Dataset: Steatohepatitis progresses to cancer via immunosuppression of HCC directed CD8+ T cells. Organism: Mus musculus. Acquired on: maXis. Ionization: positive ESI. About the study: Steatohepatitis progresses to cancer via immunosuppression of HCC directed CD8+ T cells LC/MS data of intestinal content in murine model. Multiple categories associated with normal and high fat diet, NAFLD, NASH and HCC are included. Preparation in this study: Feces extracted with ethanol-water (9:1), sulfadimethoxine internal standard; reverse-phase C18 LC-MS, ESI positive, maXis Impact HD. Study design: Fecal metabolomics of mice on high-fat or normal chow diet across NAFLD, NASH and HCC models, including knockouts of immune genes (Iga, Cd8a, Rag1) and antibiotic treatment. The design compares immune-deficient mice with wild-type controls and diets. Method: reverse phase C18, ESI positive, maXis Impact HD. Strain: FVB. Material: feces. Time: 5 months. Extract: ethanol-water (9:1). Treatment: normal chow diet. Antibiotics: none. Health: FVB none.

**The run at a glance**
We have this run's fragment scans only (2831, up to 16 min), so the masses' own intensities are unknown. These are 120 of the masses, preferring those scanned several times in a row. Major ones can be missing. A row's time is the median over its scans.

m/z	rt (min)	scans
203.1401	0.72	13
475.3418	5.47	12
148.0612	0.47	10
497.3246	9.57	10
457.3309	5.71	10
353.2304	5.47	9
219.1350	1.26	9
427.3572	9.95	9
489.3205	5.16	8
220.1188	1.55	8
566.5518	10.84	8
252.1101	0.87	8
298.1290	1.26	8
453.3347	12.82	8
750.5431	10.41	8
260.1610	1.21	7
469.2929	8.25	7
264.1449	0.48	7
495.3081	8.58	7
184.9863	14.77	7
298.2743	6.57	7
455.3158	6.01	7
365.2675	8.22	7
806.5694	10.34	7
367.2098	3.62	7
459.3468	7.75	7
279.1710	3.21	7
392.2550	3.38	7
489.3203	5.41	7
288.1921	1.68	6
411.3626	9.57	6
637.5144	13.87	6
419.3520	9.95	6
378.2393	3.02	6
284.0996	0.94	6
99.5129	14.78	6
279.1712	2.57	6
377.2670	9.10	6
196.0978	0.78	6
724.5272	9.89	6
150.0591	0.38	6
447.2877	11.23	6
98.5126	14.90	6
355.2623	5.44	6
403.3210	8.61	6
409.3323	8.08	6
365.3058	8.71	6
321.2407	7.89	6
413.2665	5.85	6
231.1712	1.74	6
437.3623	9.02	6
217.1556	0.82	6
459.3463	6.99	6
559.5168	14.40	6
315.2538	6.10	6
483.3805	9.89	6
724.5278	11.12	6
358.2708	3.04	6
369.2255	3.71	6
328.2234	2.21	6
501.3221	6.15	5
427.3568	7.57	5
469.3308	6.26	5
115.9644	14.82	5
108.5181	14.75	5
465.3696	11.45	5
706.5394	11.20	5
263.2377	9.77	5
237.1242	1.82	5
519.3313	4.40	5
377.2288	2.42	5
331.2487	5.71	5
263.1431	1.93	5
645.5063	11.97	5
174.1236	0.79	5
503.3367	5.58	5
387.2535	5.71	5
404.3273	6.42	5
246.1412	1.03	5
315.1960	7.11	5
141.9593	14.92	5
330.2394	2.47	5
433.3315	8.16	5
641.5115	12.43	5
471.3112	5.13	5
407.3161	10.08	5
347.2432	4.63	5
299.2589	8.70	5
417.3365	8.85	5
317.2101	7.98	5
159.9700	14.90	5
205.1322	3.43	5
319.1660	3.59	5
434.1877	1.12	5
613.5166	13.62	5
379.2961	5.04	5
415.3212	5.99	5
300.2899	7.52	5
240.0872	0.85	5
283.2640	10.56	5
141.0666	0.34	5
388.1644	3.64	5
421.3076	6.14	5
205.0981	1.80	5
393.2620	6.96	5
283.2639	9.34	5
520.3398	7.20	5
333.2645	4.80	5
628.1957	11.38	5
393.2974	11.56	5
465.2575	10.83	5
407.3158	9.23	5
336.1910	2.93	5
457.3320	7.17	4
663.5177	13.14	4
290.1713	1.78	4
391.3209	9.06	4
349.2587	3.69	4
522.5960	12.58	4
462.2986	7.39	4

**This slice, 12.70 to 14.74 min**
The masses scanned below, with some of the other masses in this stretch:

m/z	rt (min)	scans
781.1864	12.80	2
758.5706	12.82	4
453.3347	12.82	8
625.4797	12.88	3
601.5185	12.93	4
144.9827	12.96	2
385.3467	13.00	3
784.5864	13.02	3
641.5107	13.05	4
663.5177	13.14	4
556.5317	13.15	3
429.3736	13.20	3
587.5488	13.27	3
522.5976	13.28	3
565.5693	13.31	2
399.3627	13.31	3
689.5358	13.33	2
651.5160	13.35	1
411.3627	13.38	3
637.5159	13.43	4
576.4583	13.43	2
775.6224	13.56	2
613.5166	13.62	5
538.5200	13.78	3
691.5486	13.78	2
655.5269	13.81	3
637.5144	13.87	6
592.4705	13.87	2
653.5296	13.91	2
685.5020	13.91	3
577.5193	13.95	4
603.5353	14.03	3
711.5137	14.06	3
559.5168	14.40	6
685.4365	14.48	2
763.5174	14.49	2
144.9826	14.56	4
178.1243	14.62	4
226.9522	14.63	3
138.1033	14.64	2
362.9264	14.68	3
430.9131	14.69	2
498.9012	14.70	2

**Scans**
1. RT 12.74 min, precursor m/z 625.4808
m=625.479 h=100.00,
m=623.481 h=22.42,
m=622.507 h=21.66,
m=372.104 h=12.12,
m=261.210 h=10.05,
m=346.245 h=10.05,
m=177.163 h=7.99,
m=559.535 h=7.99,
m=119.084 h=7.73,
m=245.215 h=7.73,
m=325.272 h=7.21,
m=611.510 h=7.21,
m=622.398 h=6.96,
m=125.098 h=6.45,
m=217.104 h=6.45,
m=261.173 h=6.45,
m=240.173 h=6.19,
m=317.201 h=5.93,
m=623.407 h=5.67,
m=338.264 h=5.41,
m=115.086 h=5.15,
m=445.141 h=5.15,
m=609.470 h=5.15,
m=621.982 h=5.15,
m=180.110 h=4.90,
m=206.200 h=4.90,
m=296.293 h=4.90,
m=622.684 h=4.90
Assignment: Ion formula probably C38H66NaO5+. Another ion of the same compound would help confirm this.

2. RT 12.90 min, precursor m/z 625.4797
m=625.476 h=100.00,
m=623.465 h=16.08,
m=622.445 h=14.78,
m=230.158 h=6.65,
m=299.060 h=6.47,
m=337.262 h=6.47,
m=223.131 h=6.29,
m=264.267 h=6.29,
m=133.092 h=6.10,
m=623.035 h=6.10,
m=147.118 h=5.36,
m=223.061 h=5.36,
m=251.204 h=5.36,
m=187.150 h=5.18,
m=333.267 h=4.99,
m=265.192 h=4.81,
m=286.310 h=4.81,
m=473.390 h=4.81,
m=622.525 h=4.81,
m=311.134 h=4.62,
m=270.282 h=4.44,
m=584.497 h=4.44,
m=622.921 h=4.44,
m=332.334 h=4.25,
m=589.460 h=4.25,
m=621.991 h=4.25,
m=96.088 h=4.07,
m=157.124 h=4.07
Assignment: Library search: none. No confident formula. Precursor loses 2 H2O to 589.460. Small ions: 147.118 C11H15+.

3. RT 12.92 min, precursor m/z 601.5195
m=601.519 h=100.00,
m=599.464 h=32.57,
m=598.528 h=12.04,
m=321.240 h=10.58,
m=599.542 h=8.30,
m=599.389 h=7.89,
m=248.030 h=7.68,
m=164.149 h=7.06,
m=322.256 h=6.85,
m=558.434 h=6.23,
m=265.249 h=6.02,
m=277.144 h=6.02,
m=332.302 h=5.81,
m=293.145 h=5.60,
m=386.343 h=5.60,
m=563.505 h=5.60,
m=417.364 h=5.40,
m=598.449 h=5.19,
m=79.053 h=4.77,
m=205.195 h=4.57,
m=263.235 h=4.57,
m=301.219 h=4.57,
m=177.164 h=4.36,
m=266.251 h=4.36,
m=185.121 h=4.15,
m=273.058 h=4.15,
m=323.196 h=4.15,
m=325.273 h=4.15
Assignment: Ion formula probably C39H69O4+.

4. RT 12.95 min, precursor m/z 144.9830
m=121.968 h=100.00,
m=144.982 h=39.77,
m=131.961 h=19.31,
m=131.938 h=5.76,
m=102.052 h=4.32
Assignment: Ion formula probably C5H2N2NaS+. A better scan would help confirm this. Some main peaks are unassigned, so the spectrum may be mixed.

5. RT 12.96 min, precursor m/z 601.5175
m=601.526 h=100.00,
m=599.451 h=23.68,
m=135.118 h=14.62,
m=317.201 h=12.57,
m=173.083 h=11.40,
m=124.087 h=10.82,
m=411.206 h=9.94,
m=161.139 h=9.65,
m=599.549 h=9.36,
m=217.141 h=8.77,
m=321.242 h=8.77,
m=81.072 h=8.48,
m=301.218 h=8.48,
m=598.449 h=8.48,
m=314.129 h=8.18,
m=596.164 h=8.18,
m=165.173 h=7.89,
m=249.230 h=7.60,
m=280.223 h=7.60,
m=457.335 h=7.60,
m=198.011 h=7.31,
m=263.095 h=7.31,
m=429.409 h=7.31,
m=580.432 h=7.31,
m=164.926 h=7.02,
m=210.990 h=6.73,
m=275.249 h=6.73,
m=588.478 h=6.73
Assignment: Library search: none. No confident formula. Small ions: 135.118 C10H15+, 124.087 C6H10N3+.

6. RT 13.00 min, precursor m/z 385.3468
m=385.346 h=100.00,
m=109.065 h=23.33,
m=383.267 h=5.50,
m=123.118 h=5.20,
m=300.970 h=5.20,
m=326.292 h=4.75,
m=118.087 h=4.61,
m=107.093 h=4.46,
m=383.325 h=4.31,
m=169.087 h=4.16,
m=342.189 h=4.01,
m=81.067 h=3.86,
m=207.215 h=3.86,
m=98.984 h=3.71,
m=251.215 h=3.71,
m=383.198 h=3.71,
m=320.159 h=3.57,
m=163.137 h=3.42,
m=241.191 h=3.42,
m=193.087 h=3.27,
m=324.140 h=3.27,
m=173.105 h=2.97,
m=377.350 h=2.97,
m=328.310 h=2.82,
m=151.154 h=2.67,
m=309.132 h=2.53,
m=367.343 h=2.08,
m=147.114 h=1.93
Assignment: Ion formula probably C27H45O+.

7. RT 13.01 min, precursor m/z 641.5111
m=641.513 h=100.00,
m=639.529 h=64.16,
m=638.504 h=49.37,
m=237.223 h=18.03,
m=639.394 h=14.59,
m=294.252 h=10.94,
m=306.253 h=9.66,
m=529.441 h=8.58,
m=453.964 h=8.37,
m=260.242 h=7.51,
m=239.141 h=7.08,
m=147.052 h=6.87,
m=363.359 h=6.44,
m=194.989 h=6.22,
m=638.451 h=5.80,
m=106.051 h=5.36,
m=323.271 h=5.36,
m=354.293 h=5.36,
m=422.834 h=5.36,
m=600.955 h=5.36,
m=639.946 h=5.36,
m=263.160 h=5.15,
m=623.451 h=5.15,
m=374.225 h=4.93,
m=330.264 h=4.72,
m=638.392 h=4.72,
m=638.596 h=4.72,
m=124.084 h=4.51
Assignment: Ion formula C36H69N2O7+; adduct and structure open. A better scan would help confirm this.

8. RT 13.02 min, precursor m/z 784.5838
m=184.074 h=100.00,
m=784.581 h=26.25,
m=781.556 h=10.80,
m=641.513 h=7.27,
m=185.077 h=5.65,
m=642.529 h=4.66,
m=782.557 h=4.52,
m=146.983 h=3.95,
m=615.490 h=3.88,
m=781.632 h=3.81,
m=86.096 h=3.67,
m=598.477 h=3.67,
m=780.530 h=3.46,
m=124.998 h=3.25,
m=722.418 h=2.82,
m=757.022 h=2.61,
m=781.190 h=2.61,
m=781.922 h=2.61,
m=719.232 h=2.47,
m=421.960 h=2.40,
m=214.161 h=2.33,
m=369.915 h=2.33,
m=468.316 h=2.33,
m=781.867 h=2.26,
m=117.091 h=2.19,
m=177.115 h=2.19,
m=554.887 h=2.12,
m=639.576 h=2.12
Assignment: Likely the lipid PC 36:3 (C44H82NO8P, [M+H]+).
Assigned peaks: 184.074 C5H15NO4P+ | 784.581 C44H83NO8P+ precursor

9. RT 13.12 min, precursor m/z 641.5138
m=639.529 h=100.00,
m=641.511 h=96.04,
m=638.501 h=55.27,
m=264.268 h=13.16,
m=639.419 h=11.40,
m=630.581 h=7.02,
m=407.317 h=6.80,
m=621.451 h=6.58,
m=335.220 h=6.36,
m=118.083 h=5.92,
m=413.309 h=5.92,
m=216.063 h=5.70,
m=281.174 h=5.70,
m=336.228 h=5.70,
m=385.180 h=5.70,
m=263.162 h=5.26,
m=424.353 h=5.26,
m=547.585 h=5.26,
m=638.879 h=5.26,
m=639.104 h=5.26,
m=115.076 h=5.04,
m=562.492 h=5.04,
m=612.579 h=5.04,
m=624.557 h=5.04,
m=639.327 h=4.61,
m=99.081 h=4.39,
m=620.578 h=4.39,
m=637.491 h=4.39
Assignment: Ion formula probably C36H69N2O7+. A better scan would help confirm this.

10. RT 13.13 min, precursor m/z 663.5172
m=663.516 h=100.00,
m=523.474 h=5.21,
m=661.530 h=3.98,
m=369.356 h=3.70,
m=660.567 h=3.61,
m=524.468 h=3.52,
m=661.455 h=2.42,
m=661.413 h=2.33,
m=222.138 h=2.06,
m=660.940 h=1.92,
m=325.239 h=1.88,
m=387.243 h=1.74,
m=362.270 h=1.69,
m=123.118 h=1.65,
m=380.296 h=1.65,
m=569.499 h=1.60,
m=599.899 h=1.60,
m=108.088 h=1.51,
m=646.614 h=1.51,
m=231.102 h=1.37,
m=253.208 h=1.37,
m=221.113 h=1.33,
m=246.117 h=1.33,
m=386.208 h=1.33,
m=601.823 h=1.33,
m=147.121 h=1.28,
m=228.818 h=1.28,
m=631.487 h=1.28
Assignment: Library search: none. No confident formula. Small ions: 123.118 C9H15+.

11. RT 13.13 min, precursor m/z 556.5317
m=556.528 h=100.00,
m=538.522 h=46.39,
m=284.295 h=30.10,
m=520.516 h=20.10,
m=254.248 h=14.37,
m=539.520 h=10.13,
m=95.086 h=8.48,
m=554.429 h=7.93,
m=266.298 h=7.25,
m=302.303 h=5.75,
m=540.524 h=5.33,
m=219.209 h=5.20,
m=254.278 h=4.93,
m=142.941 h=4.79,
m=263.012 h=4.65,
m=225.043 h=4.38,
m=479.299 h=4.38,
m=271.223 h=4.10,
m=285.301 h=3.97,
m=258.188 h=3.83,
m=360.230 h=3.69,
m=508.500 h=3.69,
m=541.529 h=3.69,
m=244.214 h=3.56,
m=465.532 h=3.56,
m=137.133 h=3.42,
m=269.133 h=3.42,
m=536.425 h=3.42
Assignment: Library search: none. No confident formula. Precursor loses H2O to 538.522. Small ions: 137.133 C10H17+, 95.086 C7H11+.

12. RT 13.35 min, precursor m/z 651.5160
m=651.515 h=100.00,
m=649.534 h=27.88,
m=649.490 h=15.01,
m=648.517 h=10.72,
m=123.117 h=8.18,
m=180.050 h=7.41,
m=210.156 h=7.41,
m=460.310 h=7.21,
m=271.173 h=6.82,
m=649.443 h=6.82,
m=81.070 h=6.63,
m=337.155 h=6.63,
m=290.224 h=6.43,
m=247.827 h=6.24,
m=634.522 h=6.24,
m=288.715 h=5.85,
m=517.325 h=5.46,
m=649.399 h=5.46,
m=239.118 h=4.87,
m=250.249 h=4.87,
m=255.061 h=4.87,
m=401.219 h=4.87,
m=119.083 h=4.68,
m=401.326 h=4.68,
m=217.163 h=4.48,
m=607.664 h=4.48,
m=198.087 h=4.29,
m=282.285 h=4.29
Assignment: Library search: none. No confident formula. Small ions: 123.117 C9H15+, 81.070 C6H9+.

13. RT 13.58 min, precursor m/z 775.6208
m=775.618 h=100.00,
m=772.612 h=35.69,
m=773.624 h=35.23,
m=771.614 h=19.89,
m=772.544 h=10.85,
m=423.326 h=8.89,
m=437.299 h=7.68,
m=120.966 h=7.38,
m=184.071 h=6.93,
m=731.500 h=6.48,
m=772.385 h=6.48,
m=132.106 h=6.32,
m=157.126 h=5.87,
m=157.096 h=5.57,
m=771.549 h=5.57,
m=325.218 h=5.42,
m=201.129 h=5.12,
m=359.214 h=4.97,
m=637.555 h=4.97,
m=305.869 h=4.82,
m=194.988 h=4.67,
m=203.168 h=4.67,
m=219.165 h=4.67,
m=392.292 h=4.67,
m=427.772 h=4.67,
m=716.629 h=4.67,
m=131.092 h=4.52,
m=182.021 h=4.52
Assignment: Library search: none. No confident formula.

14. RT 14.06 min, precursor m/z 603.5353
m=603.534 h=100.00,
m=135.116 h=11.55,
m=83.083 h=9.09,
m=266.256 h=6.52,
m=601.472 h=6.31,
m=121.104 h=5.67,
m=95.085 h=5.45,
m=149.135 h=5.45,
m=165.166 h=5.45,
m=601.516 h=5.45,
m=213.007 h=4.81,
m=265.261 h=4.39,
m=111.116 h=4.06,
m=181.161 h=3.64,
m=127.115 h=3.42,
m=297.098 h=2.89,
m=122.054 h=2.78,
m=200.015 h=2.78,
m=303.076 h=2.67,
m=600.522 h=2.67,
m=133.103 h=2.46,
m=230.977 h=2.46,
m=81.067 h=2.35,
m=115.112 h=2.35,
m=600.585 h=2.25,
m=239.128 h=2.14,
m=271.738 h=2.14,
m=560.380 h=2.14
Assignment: Ion formula probably C39H71O4+.

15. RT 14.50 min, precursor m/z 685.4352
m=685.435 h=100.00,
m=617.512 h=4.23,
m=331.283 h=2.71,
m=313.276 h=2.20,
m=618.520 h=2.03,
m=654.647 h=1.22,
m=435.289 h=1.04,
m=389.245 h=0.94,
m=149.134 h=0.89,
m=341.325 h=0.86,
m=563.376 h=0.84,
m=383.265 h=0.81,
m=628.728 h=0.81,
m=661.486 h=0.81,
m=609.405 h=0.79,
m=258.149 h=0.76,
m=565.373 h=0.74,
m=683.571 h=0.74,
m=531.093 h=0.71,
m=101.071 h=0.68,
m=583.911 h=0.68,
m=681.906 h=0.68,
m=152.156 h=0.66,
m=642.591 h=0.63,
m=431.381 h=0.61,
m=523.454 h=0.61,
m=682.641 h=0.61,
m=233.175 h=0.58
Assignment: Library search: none. No confident formula. Small ions: 149.134 C11H17+, 101.071 C4H9N2O+.

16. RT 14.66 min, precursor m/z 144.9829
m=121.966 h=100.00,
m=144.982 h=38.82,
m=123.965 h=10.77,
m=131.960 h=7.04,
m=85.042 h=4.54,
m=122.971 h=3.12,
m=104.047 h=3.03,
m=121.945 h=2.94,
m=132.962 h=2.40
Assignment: Likely inorganic or metal-containing ion.

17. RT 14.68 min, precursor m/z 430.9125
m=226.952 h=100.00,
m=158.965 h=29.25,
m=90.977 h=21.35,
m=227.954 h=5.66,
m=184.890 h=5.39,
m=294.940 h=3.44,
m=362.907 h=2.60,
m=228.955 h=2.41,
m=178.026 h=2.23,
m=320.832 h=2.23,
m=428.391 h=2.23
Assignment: Likely salt cluster ion.

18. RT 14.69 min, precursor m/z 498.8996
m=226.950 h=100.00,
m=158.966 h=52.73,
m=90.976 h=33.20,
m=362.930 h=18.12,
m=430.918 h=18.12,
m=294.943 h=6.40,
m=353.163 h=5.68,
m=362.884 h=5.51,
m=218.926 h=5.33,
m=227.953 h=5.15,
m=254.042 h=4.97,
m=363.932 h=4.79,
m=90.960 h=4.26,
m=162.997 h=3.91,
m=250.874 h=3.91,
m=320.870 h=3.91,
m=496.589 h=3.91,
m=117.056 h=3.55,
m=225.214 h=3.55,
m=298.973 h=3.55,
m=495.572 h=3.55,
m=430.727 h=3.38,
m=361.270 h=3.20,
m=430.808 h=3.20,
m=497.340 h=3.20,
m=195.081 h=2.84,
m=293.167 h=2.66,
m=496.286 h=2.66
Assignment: Likely salt cluster ion.

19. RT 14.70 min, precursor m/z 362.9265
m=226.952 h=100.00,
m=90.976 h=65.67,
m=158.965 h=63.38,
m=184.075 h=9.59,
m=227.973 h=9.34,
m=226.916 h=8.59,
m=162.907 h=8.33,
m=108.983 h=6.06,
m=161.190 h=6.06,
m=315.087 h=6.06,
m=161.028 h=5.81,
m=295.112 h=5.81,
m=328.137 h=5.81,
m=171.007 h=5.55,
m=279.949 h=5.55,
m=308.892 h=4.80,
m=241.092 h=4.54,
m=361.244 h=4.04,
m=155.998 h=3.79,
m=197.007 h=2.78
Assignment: Likely salt cluster ion.

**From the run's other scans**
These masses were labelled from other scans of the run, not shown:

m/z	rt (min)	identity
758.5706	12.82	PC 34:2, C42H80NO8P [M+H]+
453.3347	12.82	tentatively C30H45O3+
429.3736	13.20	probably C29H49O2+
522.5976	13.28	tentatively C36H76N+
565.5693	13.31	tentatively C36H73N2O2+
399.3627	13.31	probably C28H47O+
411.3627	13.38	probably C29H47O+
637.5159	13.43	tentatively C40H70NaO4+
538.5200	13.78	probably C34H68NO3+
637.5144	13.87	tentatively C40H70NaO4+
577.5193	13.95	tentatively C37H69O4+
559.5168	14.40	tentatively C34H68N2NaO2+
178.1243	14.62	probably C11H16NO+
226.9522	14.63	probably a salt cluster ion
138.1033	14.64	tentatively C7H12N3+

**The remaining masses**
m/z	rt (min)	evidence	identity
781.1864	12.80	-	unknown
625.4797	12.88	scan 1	tentatively C38H66NaO5+
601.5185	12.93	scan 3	tentatively C39H69O4+
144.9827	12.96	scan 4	tentatively C5H2N2NaS+ (the spectrum may be mixed)
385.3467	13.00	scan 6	tentatively C27H45O+
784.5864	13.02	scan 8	likely PC 36:3, C44H82NO8P [M+H]+
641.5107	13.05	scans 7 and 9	probably C36H69N2O7+
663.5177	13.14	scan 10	unknown
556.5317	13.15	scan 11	unknown
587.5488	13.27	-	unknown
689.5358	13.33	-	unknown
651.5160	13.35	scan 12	unknown
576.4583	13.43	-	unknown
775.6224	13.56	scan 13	unknown
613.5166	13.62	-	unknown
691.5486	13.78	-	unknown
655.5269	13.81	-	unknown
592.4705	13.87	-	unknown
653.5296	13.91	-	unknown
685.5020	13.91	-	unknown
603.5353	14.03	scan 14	tentatively C39H71O4+
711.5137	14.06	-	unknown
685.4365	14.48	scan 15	unknown
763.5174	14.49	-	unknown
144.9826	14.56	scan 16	probably an inorganic or metal-containing ion
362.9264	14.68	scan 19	probably a salt cluster ion
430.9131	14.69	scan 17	probably a salt cluster ion
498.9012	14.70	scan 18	probably a salt cluster ion